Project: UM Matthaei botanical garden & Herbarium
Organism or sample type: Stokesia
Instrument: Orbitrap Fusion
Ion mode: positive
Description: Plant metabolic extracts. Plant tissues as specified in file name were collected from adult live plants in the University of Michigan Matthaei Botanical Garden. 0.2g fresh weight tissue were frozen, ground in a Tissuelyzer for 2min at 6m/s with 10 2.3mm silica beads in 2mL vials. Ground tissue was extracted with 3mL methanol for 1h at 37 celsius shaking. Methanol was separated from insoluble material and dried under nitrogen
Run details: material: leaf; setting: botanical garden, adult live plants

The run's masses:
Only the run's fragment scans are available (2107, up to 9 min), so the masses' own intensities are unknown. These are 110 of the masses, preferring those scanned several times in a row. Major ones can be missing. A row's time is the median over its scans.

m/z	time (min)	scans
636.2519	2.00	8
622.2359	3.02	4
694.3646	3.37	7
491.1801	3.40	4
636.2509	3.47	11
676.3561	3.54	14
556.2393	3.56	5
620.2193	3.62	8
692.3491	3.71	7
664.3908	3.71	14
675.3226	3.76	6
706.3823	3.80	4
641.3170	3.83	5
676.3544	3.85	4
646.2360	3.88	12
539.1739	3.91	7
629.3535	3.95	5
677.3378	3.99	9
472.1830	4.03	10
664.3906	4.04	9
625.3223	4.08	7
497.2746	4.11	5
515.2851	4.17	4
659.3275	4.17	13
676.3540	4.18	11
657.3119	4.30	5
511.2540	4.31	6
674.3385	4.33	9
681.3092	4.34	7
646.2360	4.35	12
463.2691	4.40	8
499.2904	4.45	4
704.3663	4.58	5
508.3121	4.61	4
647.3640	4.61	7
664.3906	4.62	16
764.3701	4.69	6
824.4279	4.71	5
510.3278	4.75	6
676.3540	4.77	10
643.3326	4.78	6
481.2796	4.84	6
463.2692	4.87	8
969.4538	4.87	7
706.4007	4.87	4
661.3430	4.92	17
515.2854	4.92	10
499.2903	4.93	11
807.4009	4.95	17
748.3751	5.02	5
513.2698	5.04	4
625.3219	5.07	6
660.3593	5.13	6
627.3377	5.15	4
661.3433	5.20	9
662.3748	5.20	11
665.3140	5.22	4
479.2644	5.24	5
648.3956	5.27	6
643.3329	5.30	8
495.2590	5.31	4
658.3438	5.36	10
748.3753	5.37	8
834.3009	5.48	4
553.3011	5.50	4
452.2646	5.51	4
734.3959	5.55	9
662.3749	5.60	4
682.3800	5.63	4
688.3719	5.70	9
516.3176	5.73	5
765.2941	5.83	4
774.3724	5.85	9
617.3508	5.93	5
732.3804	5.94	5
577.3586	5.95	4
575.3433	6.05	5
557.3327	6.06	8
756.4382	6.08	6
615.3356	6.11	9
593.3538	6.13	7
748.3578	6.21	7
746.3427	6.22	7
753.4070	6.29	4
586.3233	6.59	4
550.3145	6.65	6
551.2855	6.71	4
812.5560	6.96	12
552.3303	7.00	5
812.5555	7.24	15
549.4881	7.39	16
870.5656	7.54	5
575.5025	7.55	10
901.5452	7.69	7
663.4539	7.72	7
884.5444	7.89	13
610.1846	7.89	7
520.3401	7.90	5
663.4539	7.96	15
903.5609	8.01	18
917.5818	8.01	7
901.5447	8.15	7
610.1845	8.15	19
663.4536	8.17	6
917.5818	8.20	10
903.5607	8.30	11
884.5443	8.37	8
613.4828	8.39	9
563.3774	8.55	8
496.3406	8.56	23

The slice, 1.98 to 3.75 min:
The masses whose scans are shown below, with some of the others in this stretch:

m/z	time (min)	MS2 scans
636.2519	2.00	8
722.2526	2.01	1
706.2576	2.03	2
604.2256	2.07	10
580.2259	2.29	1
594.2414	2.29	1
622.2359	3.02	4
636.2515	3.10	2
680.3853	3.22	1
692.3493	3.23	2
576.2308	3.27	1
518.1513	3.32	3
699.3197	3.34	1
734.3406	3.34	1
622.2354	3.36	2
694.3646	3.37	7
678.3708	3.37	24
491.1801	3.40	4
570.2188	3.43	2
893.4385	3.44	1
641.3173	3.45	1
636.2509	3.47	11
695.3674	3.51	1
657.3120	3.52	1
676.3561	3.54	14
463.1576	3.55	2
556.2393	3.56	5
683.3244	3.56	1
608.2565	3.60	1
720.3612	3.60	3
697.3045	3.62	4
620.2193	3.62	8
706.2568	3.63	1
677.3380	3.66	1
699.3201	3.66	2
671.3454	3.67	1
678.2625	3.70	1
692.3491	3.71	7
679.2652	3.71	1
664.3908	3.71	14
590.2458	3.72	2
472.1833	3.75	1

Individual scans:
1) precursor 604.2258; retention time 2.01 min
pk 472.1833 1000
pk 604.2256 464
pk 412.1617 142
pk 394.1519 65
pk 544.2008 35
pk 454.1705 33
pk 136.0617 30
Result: Candidate ion formulas, none certain: C26H38NO15+ 0.23. Precursor loses C5H8O4 to 472.1833.

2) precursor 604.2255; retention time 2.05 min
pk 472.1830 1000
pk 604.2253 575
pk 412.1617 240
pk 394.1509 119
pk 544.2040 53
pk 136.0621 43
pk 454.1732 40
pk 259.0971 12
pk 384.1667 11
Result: Candidate ion formulas, none certain: C26H38NO15+ 0.39. Precursor loses C5H8O4 to 472.1830.

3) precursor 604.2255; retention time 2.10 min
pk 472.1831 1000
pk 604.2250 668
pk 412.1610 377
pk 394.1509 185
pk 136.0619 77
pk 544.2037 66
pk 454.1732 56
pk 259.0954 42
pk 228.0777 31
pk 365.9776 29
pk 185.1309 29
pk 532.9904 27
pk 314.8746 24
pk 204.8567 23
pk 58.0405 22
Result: Precursor loses C5H8O4 to 472.1831. Fragments with one fitting formula: 136.0619 C5H6N5+.

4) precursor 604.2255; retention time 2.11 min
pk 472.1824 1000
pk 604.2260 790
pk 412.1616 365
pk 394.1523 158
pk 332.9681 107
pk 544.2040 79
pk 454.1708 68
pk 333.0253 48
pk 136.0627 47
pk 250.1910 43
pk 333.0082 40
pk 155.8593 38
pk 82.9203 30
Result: Candidate ion formulas, none certain: C34H33F3N3O2S+ 0.34. Precursor loses C5H8O4 to 472.1824.

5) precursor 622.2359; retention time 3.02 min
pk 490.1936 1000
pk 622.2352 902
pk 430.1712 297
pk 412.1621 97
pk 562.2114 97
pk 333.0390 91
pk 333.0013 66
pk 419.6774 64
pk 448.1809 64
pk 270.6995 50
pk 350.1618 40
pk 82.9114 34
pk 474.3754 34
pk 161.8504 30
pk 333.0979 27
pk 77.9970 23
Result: Candidate ion formulas, none certain: C26H40NO16+ 0.55. If C26H40NO16+: assigned ions: 562.2114 C24H36NO14+, 490.1936 C21H32NO12+, 448.1809 C19H30NO11+, 430.1712 C19H28NO10+, 412.1621 C19H26NO9+. Precursor loses C5H8O4 to 490.1936.

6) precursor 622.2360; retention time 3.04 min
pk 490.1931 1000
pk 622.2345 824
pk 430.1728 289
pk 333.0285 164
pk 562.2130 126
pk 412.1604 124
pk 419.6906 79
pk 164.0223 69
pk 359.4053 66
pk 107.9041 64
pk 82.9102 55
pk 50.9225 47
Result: Candidate ion formulas, none certain: C26H40NO16+ 0.21. Precursor loses C5H8O4 to 490.1931.

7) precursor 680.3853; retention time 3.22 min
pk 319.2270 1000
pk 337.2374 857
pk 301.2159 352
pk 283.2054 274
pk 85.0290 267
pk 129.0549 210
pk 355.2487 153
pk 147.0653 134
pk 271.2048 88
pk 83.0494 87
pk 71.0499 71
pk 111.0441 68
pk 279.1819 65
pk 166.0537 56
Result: Likely formula C32H54O14 ([M+NH4]+, ion C32H58NO14+).
Assigned peaks:
  355.2487 C20H35O5+
  337.2374 C20H33O4+
  319.2270 C20H31O3+
  301.2159 C20H29O2+
  283.2054 C20H27O+
  279.1819 C13H27O6+
  271.2048 C19H27O+
  147.0653 C6H11O4+
  129.0549 C6H9O3+
  111.0441 C6H7O2+
  85.0290 C4H5O2+
  83.0494 C5H7O+
  71.0499 C4H7O+

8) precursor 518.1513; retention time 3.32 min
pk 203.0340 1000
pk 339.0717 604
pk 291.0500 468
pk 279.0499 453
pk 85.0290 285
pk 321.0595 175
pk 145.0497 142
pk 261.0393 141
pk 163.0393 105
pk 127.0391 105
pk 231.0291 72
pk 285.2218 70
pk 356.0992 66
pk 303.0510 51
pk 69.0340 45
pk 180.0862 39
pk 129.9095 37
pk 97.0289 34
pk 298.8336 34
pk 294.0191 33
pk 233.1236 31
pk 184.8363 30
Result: Likely formula C21H24O14 ([M+NH4]+, ion C21H28NO14+).
Assigned peaks:
  356.0992 C15H18NO9+
  339.0717 C15H15O9+
  321.0595 C15H13O8+
  291.0500 C14H11O7+
  279.0499 C13H11O7+
  261.0393 C13H9O6+
  231.0291 C12H7O5+
  203.0340 C11H7O4+
  163.0393 C9H7O3+
  145.0497 C6H9O4+
  127.0391 C6H7O3+
  85.0290 C4H5O2+
  69.0340 C4H5O+

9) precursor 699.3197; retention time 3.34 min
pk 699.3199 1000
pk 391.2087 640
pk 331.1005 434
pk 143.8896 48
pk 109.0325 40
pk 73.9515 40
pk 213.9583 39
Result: Best ion formula, uncertain: C32H52NaO15+.
Assigned peaks:
  699.3199 precursor
  391.2087 C20H32NaO6+
  331.1005 C12H20NaO9+

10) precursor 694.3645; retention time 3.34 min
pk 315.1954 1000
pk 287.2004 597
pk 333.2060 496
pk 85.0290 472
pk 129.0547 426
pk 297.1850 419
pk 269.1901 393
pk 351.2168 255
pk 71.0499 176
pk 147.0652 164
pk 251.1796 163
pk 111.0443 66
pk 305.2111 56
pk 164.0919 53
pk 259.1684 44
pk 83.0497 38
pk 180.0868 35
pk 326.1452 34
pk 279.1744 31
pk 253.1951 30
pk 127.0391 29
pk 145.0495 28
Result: Likely formula C32H52O15 ([M+NH4]+, ion C32H56NO15+). Class: Prenol lipids.
Assigned peaks:
  351.2168 C20H31O5+
  333.2060 C20H29O4+
  315.1954 C20H27O3+
  305.2111 C19H29O3+
  297.1850 C20H25O2+
  287.2004 C19H27O2+
  269.1901 C19H25O+
  259.1684 C17H23O2+
  251.1796 C19H23+
  164.0919 C6H14NO4+
  147.0652 C6H11O4+
  129.0547 C6H9O3+
  111.0443 C6H7O2+
  85.0290 C4H5O2+
  71.0499 C4H7O+

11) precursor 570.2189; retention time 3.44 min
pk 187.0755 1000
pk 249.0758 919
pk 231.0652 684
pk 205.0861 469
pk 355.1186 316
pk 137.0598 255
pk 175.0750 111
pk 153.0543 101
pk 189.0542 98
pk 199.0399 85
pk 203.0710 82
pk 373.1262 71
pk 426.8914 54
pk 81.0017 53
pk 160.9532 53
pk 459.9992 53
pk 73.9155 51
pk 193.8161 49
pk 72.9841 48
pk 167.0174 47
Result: Likely formula C26H32O13 ([M+NH4]+, ion C26H36NO13+).
Assigned peaks:
  249.0758 C13H13O5+
  231.0652 C13H11O4+
  205.0861 C12H13O3+
  203.0710 C12H11O3+
  199.0399 C12H7O3+
  189.0542 C11H9O3+
  187.0755 C12H11O2+
  175.0750 C11H11O2+
  153.0543 C8H9O3+
  137.0598 C8H9O2+

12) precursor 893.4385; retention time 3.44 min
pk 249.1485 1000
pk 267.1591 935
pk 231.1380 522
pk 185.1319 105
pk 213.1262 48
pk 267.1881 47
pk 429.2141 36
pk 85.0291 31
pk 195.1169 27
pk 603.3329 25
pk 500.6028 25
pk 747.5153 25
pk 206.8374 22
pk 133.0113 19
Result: Best ion formula, uncertain: C42H69O20+. Class: Prenol lipids.
Assigned peaks:
  267.1591 C15H23O4+
  249.1485 C15H21O3+
  231.1380 C15H19O2+
  185.1319 C14H17+

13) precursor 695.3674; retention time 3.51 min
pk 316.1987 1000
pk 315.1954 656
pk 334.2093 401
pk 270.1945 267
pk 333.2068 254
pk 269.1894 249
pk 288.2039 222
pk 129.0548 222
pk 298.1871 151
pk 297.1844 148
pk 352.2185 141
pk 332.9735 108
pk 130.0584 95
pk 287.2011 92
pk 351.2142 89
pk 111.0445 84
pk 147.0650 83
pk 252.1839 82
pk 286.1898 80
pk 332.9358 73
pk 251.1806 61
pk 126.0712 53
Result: Likely formula C32H52O15 ([M+NH4]+, ion C32H56NO15+). What was isolated is the M+1 isotope of that ion.

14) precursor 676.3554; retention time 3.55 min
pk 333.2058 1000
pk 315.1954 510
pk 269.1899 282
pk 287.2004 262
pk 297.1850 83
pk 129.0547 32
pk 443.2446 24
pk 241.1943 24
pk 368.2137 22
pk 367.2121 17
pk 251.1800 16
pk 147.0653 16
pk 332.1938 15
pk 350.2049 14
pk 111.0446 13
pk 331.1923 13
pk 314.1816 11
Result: Likely formula C32H50O14 ([M+NH4]+, ion C32H54NO14+).
Assigned peaks:
  333.2058 C20H29O4+
  315.1954 C20H27O3+
  297.1850 C20H25O2+
  287.2004 C19H27O2+
  269.1899 C19H25O+

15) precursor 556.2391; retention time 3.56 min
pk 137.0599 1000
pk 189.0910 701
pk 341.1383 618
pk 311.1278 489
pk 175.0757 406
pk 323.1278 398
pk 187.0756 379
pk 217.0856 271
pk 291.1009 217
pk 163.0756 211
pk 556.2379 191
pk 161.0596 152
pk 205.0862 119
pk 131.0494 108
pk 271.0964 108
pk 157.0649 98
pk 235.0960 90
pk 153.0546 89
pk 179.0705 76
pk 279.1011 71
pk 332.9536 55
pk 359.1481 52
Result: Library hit: COc1cc(C(O)C2COC(c3ccc(OC4OC(CO)C(O)C(O)C4O)c(OC)c3)C2CO)ccc1O; C26H34O12; [M+NH4]+. Isomers are not excluded.
Assigned peaks:
  556.2379 precursor
  291.1009 C19H15O3+
  279.1011 C18H15O3+
  271.0964 C16H15O4+
  217.0856 C13H13O3+
  205.0862 C12H13O3+
  189.0910 C12H13O2+
  187.0756 C12H11O2+
  175.0757 C11H11O2+
  163.0756 C10H11O2+
  157.0649 C11H9O+
  153.0546 C8H9O3+
  137.0599 C8H9O2+

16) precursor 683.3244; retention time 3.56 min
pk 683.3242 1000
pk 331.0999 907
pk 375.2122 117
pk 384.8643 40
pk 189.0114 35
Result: Composition C32H52NaO14+; not identified further.
Assigned peaks:
  683.3242 precursor
  375.2122 C29H27+
  331.0999 C12H20NaO9+

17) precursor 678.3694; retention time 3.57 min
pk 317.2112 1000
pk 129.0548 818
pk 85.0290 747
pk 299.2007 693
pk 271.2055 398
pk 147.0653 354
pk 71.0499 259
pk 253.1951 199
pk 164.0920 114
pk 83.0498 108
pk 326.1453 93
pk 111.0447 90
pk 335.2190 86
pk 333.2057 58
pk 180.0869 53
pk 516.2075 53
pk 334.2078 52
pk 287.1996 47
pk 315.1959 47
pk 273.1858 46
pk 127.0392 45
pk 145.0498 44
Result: Likely formula C32H52O14 ([M+NH4]+, ion C32H56NO14+). Class: Prenol lipids.
Assigned peaks:
  333.2057 C20H29O4+
  326.1453 C12H24NO9+
  317.2112 C20H29O3+
  315.1959 C20H27O3+
  299.2007 C20H27O2+
  287.1996 C19H27O2+
  273.1858 C18H25O2+
  271.2055 C19H27O+
  253.1951 C19H25+
  180.0869 C6H14NO5+
  164.0920 C6H14NO4+
  147.0653 C6H11O4+
  145.0498 C6H9O4+
  129.0548 C6H9O3+
  127.0392 C6H7O3+
  111.0447 C6H7O2+
  85.0290 C4H5O2+
  83.0498 C5H7O+
  71.0499 C4H7O+

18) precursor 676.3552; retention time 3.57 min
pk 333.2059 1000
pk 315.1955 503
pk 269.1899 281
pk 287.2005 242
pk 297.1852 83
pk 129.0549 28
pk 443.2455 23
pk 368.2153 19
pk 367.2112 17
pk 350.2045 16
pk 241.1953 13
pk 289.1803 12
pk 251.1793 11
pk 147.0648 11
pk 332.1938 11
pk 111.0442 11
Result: Likely formula C32H50O14 ([M+NH4]+, ion C32H54NO14+).
Assigned peaks:
  333.2059 C20H29O4+
  315.1955 C20H27O3+
  297.1852 C20H25O2+
  287.2005 C19H27O2+
  269.1899 C19H25O+

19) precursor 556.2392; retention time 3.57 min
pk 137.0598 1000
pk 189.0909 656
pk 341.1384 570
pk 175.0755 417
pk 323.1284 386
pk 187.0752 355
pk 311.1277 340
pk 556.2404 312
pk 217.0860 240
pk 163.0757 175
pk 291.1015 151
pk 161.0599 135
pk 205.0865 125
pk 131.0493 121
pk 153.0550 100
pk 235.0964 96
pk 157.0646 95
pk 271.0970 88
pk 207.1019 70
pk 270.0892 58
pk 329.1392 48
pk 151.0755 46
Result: [M+NH4]+ of C26H34O12; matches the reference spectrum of COc1cc(C(O)C2COC(c3ccc(OC4OC(CO)C(O)C(O)C4O)c(OC)c3)C2CO)ccc1O. Stereochemistry is not determined. Belongs to Lignans, neolignans and related compounds > Lignan glycosides.
Assigned peaks:
  556.2404 precursor
  291.1015 C19H15O3+
  271.0970 C16H15O4+
  217.0860 C13H13O3+
  207.1019 C12H15O3+
  205.0865 C12H13O3+
  189.0909 C12H13O2+
  187.0752 C12H11O2+
  175.0755 C11H11O2+
  163.0757 C10H11O2+
  157.0646 C11H9O+
  153.0550 C8H9O3+
  137.0598 C8H9O2+

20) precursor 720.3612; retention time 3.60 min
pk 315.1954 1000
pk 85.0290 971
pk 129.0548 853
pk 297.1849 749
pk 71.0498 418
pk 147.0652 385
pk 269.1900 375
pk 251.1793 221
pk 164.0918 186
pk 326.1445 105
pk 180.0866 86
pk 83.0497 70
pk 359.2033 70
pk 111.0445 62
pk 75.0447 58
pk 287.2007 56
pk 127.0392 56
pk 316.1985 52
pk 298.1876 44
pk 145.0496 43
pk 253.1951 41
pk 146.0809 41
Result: Candidate ion formulas, none certain: C37H54NO13+ 0.15. Fragments with one fitting formula: 129.0548 C6H9O3+, 127.0392 C6H7O3+, 111.0445 C6H7O2+, 85.0290 C4H5O2+, 83.0497 C5H7O+, 75.0447 C3H7O2+, 71.0498 C4H7O+.

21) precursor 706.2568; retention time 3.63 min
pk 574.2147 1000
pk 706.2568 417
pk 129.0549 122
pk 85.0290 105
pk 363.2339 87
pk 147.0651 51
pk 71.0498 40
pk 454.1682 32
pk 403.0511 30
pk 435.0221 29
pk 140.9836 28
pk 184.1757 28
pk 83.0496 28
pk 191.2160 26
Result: Candidate ion formulas, none certain: C34H39F3N3O10+ 0.88. The first would be C34H38F3N3O10 as [M+H]+. If C34H39F3N3O10+: fragments: 147.0651 C6H11O4+, 129.0549 C6H9O3+, 85.0290 C4H5O2+. Precursor loses C5H8O4 to 574.2147.

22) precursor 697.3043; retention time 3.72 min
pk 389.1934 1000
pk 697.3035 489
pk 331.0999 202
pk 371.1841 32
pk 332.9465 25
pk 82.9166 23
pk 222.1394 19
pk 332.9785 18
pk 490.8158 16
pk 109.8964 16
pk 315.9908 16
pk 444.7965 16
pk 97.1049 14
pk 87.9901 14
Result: Best ion formula, uncertain: C32H50NaO15+.
Assigned peaks:
  697.3035 precursor
  389.1934 C20H30NaO6+
  331.0999 C12H20NaO9+

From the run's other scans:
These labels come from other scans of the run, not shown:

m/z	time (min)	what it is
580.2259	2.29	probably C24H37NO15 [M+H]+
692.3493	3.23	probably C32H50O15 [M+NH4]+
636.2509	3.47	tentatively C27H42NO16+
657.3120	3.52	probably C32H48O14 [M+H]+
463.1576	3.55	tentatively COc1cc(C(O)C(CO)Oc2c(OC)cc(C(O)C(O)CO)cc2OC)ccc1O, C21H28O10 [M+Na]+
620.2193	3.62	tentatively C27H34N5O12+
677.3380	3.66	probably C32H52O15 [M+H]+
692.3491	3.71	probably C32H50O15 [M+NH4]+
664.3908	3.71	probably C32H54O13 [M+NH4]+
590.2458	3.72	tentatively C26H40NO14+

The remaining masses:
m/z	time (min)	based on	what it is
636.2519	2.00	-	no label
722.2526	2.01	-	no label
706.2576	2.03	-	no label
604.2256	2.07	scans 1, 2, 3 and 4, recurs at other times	no label (perhaps background, or a peak's tail)
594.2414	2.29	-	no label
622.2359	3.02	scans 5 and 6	no label
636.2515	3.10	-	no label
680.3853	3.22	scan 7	probably C32H54O14 [M+NH4]+
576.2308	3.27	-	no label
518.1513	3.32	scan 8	probably C21H24O14 [M+NH4]+
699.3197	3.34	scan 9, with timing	probably [M+Na]+ of the molecule that gives 694.3646 (C32H52O15)
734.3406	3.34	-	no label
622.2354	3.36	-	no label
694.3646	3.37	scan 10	probably C32H52O15 [M+NH4]+
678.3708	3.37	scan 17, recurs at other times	probably C32H52O14 [M+NH4]+ (perhaps background, or a peak's tail)
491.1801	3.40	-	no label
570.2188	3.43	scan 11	probably C26H32O13 [M+NH4]+
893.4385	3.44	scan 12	tentatively C42H69O20+
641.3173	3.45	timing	probably [M+H-2H2O]+ of the molecule that gives 694.3646 (C32H52O15)
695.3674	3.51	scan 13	perhaps an isotope peak of C32H56NO15+
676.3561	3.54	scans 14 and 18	probably C32H50O14 [M+NH4]+
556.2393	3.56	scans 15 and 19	putatively COc1cc(C(O)C2COC(c3ccc(OC4OC(CO)C(O)C(O)C4O)c(OC)c3)C2CO)ccc1O or an isomer, C26H34O12 [M+NH4]+
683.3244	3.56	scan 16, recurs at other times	C32H52NaO14+ (perhaps background, or a peak's tail)
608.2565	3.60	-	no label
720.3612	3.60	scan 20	no label
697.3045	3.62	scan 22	tentatively C32H50NaO15+
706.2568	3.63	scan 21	no label
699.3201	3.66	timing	probably [M+Na]+ of the molecule that gives 677.3380 (C32H52O15)
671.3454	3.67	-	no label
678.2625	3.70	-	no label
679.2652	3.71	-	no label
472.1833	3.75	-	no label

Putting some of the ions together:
- At 3.37 min, 3 masses probably come from one molecule, C32H52O15: 694.3646 [M+NH4]+, 699.3197 [M+Na]+ and 641.3173 [M+H-2H2O]+.
- At 3.66 min, 2 masses probably come from one molecule, C32H52O15: 677.3380 [M+H]+ and 699.3201 [M+Na]+.